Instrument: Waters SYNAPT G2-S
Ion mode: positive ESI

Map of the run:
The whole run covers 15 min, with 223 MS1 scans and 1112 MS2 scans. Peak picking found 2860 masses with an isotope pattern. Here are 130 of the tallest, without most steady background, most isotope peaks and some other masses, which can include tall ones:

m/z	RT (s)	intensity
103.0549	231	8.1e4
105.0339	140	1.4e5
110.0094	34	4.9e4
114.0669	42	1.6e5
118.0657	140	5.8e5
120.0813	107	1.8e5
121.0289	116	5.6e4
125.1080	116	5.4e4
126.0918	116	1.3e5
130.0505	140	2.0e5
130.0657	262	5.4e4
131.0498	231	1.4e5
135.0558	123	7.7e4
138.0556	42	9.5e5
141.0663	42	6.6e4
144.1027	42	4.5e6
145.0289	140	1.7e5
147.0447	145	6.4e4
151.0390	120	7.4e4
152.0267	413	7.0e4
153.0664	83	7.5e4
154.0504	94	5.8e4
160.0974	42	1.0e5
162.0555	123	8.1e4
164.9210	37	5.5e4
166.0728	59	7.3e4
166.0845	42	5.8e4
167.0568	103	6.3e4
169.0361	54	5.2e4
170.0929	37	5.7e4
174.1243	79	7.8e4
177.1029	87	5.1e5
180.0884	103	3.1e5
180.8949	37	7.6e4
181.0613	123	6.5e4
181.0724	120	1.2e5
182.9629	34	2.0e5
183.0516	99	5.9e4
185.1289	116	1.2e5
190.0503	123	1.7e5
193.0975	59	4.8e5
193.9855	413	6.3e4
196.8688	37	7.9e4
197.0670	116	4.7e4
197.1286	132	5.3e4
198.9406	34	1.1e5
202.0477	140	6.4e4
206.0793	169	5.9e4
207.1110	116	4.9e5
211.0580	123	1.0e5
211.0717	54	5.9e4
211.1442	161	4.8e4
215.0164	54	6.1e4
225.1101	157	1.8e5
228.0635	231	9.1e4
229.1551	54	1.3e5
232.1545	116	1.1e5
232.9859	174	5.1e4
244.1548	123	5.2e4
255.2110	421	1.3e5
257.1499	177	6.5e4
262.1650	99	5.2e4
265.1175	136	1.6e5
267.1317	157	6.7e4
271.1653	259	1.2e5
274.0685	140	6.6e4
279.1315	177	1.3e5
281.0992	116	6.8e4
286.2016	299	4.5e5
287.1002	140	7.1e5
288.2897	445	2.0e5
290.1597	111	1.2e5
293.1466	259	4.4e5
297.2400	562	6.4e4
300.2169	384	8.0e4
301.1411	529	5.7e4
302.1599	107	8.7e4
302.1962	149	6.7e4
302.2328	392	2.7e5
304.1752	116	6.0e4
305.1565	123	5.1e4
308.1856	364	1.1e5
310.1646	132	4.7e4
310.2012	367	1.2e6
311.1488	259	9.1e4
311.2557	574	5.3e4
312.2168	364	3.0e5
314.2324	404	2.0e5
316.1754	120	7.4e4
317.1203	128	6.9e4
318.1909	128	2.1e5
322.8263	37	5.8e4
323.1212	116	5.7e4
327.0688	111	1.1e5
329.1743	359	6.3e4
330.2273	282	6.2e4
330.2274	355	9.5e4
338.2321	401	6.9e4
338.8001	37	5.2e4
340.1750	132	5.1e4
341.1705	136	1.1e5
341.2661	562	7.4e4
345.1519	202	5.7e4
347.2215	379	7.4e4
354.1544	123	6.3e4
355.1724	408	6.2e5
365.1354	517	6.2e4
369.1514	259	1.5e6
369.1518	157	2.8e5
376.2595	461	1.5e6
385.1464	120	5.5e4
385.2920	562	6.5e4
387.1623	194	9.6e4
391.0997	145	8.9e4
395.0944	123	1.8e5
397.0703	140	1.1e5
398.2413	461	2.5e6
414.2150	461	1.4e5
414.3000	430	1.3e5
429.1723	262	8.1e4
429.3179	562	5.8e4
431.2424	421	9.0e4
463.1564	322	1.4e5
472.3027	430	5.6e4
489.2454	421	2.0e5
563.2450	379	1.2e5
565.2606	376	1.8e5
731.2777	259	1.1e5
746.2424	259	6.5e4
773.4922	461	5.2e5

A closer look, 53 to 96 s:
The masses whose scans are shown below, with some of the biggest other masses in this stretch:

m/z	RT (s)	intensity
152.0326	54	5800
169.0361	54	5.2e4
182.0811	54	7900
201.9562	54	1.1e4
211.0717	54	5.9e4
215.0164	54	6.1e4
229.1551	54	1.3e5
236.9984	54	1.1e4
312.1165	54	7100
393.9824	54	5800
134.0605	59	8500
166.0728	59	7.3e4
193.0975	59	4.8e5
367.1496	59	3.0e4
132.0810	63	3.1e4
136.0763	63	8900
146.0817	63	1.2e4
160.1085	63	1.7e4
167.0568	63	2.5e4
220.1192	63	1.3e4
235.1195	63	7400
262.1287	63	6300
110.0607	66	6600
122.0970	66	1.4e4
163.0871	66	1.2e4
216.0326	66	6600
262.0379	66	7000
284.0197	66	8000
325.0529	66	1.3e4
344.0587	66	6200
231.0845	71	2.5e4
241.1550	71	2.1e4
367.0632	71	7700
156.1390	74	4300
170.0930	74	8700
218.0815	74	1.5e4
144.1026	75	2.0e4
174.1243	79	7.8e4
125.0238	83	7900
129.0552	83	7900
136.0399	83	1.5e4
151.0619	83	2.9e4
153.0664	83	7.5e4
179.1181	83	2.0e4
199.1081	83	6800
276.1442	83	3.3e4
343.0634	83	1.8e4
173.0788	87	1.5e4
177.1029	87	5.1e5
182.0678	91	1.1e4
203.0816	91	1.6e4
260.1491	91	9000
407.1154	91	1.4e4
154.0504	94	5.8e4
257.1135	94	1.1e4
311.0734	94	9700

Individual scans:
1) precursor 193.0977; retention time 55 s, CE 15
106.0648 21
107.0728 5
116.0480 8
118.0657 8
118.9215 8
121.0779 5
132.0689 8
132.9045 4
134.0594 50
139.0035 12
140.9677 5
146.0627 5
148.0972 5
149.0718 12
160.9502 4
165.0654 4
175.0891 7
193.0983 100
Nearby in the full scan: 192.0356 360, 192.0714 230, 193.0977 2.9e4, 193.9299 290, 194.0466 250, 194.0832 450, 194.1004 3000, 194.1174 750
Tentatively 3-Hydroxycotinine, CN1C(=O)C(O)CC1c1cccnc1 (C10H12N2O2, [M+H]+). Likely class: Pyridines and derivatives.
Chance of each structure for C10H12N2O2 [M+H]+: 3-Hydroxycotinine, CN1C(=O)C(O)CC1c1cccnc1 0.61 | not listed 0.39
Peak assignments: m/z 106.0648 C7H8N+ | m/z 118.0657 C8H8N+ | m/z 134.0594 C8H8NO+ | m/z 149.0718 C8H9N2O+ | m/z 165.0654 C8H9N2O2+ | m/z 193.0983 precursor

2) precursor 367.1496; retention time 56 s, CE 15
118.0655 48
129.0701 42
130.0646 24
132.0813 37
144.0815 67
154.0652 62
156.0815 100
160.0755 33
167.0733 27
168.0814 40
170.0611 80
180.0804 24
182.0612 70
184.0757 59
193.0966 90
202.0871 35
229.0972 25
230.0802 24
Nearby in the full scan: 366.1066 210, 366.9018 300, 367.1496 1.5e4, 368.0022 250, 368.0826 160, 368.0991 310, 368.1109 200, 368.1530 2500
Possibly a dimer of the ion at 184.0757. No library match. Candidate ion formulas, none certain: C17H23N2O7+ 0.44. By mass alone: 156.0815 C11H10N+, 144.0815 C10H10N+, 132.0813 C9H10N+, 129.0701 C10H9+, 118.0655 C8H8N+.

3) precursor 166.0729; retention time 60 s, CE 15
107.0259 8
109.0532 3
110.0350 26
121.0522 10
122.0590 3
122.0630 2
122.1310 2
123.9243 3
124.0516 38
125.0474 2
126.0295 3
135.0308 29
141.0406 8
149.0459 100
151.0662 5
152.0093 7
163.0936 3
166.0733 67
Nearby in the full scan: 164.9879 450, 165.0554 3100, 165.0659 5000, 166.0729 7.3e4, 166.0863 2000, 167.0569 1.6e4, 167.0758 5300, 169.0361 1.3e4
Likely formula C6H7N5O ([M+H]+, ion C6H8N5O+). Likely class: Imidazopyrimidines.
Chance of each structure for C6H7N5O [M+H]+: 1-Methylguanine, Cn1c(N)nc2nc[nH]c2c1=O 0.28 | 7-MeG, Cn1cnc2nc(N)nc(O)c21 0.06 | 2-amino-9-methanidyl-1,9-dihydropurin-9-ium-6-one, [CH2-][NH+]1C=Nc2c1nc(N)[nH]c2=O 0.05 | not listed 0.61
Peak assignments: m/z 110.0350 C4H4N3O+ | m/z 121.0522 C5H5N4+ | m/z 124.0516 C5H6N3O+ | m/z 135.0308 C5H3N4O+ | m/z 149.0459 C6H5N4O+ | m/z 166.0733 precursor

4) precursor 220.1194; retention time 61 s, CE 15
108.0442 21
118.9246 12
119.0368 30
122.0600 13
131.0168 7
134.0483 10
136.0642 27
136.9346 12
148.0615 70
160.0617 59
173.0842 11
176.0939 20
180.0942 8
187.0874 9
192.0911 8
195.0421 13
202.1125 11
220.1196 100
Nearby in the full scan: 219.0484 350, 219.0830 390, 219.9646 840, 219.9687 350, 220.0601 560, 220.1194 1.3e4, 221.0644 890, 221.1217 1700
Tentatively Zeatin, CC(=CCNc1nc[nH]c2ncnc1-2)CO (C10H13N5O, [M+H]+).
Chance of each structure for C10H13N5O [M+H]+: Zeatin, CC(=CCNc1nc[nH]c2ncnc1-2)CO 0.57 | not listed 0.43
Peak assignments: m/z 108.0442 C6H6NO+ | m/z 122.0600 C7H8NO+ | m/z 148.0615 C6H6N5+ | m/z 160.0617 C7H6N5+ | m/z 176.0939 C8H10N5+ | m/z 220.1196 precursor

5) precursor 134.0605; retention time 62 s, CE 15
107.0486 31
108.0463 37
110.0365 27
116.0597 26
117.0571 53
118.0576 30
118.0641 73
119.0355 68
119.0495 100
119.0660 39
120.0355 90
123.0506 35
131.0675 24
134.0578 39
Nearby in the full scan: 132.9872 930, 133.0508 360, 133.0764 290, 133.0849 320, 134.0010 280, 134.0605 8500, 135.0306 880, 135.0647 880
Appears at about the same time as scan 1, whose fragments include this mass, so it may be a piece formed before the scan. Going by this scan only: Tentative composition C8H8NO+.

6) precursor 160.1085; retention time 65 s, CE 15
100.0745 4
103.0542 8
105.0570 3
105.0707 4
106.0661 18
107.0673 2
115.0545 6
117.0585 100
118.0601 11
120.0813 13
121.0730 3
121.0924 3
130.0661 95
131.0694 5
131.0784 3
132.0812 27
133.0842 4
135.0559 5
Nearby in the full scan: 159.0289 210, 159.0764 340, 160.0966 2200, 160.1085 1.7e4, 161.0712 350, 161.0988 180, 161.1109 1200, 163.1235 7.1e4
Tentative composition C6H14N3O2+. This scan alone may not settle the call. Much of the strong signal is not assigned to this ion.

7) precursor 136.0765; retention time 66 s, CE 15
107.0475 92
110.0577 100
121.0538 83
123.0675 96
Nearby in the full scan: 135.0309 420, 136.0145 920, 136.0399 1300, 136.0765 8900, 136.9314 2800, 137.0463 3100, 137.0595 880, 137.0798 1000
Tentative composition C8H10NO+. This scan alone may not settle the call.

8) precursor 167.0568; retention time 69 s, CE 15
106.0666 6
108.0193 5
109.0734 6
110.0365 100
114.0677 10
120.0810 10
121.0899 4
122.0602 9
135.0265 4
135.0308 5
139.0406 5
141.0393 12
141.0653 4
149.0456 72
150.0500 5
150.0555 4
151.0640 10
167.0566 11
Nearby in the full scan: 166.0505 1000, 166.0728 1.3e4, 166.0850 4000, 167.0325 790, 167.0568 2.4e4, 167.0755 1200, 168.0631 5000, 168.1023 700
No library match. No confident formula. Mass differences fit H2O to 149.0456.

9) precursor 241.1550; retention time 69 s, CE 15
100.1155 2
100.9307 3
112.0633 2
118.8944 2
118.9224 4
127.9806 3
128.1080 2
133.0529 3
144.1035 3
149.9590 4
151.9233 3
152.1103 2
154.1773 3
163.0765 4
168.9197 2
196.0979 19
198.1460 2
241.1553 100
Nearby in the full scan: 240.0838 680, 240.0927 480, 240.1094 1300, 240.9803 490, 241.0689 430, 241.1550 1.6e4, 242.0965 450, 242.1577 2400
Tentative composition C12H21N2O3+. This scan alone may not settle the call.

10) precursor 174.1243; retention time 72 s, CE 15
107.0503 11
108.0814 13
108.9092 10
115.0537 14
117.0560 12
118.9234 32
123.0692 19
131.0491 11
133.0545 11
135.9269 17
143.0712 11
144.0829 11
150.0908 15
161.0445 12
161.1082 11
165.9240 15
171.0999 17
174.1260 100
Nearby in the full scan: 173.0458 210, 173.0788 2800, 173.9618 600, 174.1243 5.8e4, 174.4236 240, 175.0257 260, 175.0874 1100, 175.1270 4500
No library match. No confident formula. By mass alone: 108.0814 C7H10N+.

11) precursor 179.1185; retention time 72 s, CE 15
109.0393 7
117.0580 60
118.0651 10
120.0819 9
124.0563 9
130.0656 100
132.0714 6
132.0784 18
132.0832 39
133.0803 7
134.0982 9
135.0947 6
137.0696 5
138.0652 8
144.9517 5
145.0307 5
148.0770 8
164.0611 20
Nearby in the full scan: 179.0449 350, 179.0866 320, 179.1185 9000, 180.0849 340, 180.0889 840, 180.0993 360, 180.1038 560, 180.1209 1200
Ion formula C10H15N2O+; adduct and structure open.
Peak assignments: m/z 109.0393 C5H5N2O+ | m/z 118.0651 C8H8N+ | m/z 120.0819 C8H10N+ | m/z 130.0656 C9H8N+ | m/z 137.0696 C7H9N2O+ | m/z 148.0770 C9H10NO+

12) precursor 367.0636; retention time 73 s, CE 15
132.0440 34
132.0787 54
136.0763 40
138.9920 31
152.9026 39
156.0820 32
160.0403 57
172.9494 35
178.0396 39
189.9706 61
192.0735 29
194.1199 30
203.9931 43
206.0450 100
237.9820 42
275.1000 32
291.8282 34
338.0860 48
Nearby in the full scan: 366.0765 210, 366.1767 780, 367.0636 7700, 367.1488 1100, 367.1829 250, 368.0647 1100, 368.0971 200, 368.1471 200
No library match. No confident formula. By mass alone: 156.0820 C11H10N+.

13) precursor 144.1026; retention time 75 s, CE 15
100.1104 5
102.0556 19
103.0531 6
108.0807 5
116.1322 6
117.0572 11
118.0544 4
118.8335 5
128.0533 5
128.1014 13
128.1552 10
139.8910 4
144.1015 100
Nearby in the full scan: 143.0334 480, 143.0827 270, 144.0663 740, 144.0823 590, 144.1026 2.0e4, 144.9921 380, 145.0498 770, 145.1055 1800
Ion formula C7H14NO2+; adduct and structure open. This scan alone may not settle the call.

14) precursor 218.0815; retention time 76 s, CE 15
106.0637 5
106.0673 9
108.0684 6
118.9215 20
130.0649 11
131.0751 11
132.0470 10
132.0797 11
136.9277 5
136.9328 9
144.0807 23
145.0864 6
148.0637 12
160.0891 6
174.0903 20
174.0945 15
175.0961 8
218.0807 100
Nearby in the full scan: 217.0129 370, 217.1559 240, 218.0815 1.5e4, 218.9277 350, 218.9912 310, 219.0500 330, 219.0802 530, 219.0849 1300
Ion formula C12H12NO3+; adduct and structure open. This scan alone may not settle the call.

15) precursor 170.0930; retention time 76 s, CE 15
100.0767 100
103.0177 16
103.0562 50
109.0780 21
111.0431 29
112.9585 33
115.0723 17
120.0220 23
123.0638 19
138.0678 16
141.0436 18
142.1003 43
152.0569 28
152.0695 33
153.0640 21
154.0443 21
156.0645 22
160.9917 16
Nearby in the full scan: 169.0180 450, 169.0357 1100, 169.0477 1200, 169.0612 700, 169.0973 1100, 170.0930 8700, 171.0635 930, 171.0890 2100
Ion formula C7H12N3O2+; adduct and structure open. This scan alone may not settle the call. Much of the strong signal is not assigned to this ion.

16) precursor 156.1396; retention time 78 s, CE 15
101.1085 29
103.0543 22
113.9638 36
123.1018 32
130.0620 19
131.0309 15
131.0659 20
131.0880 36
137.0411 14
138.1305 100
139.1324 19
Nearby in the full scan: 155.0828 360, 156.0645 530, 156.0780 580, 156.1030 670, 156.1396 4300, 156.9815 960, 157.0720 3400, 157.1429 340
Tentative composition C9H18NO+. This scan alone may not settle the call. Much of the strong signal is not assigned to this ion.

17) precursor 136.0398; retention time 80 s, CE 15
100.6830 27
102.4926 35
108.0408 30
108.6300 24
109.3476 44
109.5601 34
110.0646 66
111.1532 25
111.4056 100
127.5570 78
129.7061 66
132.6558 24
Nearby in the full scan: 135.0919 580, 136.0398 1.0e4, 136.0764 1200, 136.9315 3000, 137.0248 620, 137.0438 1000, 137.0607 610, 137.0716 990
Tentative composition C7H6NO2+. Another ion of the same compound would help confirm this. Much of the strong signal is not assigned to this ion.

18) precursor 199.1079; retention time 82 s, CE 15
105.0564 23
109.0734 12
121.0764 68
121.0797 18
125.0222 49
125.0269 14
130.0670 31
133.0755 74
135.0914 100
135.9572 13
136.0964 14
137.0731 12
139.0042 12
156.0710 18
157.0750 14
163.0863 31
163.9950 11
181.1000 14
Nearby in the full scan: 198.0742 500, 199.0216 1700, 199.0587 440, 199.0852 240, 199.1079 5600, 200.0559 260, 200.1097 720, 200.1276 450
Tentative composition C9H15N2O3+.
Peak assignments: m/z 121.0764 C7H9N2+ | m/z 125.0222 C6H5O3+ | m/z 133.0755 C8H9N2+ | m/z 135.0914 C8H11N2+ | m/z 163.0863 C9H11N2O+

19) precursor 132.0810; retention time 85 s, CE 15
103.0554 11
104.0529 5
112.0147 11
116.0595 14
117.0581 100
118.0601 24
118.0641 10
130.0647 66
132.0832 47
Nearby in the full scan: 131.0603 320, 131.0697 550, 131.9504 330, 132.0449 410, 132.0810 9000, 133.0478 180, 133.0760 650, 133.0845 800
Ion formula C9H10N+; adduct and structure open.

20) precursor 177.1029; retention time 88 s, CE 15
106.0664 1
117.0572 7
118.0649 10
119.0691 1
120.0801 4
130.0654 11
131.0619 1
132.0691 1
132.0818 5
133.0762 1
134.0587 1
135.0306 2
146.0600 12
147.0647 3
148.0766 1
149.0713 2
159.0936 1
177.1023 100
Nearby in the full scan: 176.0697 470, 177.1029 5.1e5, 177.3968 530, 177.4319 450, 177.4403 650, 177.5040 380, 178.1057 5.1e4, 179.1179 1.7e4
Likely formula C10H12N2O ([M+H]+, ion C10H13N2O+). Likely class: Pyridines and derivatives.
Chance of each structure for C10H12N2O [M+H]+: cotinine, CN1C(=O)CCC1c1cccnc1 0.21 | not listed 0.79
Peak assignments: m/z 106.0664 C7H8N+ | m/z 118.0649 C8H8N+ | m/z 120.0801 C8H10N+ | m/z 130.0654 C9H8N+ | m/z 131.0619 C8H7N2+ | m/z 132.0818 C9H10N+ | m/z 133.0762 C8H9N2+ | m/z 146.0600 C9H8NO+ | m/z 148.0766 C9H10NO+ | m/z 149.0713 C8H9N2O+ | m/z 177.1023 precursor

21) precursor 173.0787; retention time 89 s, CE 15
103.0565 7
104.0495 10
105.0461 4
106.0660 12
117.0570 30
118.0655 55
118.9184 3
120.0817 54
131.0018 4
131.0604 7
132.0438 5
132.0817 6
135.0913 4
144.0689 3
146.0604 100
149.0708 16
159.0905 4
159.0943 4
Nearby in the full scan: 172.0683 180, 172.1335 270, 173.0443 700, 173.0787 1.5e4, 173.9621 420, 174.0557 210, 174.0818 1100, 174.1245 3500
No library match. No confident formula. By mass alone: 106.0660 C7H8N+, 104.0495 C7H6N+.

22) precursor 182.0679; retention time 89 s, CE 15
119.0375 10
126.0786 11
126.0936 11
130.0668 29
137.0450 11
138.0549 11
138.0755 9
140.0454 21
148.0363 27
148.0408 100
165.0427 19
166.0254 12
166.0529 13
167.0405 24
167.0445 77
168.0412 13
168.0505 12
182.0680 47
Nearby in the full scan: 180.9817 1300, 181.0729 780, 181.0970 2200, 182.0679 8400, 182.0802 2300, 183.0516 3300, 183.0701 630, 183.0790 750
Ion formula C6H8N5O2+; adduct and structure open. This scan alone may not settle the call. Much of the strong signal is not assigned to this ion.

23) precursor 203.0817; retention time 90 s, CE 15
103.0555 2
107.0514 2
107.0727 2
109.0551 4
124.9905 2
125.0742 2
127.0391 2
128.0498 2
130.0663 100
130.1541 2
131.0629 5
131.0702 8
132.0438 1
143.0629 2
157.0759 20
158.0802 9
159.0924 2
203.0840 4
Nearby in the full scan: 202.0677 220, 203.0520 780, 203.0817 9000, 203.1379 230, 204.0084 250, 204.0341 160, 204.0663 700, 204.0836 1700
Likely formula C11H10N2O2 ([M+H]+, ion C11H11N2O2+). This scan alone may not settle the call.
Peak assignments: m/z 130.0663 C9H8N+ | m/z 157.0759 C10H9N2+ | m/z 203.0840 precursor

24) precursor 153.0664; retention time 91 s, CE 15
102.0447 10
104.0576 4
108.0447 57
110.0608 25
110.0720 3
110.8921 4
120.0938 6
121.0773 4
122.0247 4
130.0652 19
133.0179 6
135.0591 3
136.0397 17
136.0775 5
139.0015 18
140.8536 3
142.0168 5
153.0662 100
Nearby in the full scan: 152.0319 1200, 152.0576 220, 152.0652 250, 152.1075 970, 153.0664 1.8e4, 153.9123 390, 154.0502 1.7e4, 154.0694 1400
Likely formula C7H8N2O2 ([M+H]+, ion C7H9N2O2+).
Chance of each structure for C7H8N2O2 [M+H]+: N1-Methyl-2-pyridone-5-carboxamide, Cn1cc(C(N)=O)ccc1=O 0.16 | 5,6,7,7a-tetrahydro-1H-pyrrolo[2,3-b]pyridine-2,3-dione, O=C1NC2NCCC=C2C1=O 0.04 | not listed 0.80
Peak assignments: m/z 108.0447 C6H6NO+ | m/z 110.0608 C6H8NO+ | m/z 122.0247 C6H4NO2+ | m/z 136.0397 C7H6NO2+ | m/z 153.0662 precursor

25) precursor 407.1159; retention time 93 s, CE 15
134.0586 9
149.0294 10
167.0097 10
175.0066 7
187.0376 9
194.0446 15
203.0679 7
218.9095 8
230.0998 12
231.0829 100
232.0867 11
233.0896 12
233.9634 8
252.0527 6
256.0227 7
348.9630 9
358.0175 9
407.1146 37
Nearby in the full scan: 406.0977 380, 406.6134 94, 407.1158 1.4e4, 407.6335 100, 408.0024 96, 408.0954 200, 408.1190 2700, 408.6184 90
Tentative composition C14H24NaO12+. This scan alone may not settle the call.
Peak assignments: m/z 231.0829 C8H16NaO6+ | m/z 407.1146 precursor

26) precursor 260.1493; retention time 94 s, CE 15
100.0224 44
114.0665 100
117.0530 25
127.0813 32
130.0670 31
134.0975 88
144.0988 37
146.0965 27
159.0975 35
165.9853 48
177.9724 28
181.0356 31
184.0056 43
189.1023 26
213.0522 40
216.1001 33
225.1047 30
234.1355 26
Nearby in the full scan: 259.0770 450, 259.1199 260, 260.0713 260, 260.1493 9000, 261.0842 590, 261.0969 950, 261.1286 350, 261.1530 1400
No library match. No confident formula. By mass alone: 134.0975 C9H12N+.

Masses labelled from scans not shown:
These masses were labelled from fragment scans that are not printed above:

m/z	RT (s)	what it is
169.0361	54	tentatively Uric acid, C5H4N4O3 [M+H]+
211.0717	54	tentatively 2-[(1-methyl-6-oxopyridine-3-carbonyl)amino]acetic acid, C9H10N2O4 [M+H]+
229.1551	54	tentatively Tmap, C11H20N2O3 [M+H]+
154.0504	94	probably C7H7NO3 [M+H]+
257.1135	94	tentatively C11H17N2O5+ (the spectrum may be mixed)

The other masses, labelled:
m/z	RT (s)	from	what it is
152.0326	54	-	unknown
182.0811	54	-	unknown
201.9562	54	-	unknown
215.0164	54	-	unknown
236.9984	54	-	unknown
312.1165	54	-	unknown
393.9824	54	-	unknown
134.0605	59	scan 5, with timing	C8H8NO+, probably an in-source fragment of the molecule that gives 193.0975 (tentatively 3-Hydroxycotinine)
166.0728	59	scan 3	probably C6H7N5O [M+H]+
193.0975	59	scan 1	tentatively 3-Hydroxycotinine, C10H12N2O2 [M+H]+
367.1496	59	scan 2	unknown
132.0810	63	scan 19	probably C9H10N+
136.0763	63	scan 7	tentatively C8H10NO+
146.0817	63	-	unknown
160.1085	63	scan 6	tentatively C6H14N3O2+ (the spectrum may be mixed)
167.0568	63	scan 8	unknown
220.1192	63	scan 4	tentatively Zeatin, C10H13N5O [M+H]+
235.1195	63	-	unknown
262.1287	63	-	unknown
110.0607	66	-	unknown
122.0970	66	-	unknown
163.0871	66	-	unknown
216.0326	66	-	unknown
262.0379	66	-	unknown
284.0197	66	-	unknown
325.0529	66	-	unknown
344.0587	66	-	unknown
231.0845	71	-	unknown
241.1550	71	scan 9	tentatively C12H21N2O3+
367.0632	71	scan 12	unknown
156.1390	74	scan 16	tentatively C9H18NO+ (the spectrum may be mixed)
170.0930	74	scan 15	probably C7H12N3O2+ (the spectrum may be mixed)
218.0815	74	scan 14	probably C12H12NO3+
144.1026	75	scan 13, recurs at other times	probably C7H14NO2+ (perhaps background, or a peak's tail)
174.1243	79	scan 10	unknown
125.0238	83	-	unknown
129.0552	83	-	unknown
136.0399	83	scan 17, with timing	probably [M+H-NH3]+ of the molecule that gives 153.0664 (C7H8N2O2)
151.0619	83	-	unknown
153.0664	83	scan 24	probably C7H8N2O2 [M+H]+
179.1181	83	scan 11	C10H15N2O+
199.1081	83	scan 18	tentatively C9H15N2O3+
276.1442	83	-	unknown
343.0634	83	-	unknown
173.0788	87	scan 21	unknown
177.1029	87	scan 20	probably C10H12N2O [M+H]+
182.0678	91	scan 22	probably C6H8N5O2+ (the spectrum may be mixed)
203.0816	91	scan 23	probably C11H10N2O2 [M+H]+
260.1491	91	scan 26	unknown
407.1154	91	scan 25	tentatively C14H24NaO12+
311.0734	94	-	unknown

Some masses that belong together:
- At 59 s, 2 masses probably come from one molecule, tentatively 3-Hydroxycotinine (C10H12N2O2): 193.0975 [M+H]+ and 134.0605 fragment.
- At 83 s, 2 masses probably come from one molecule, C7H8N2O2: 153.0664 [M+H]+ and 136.0399 [M+H-NH3]+.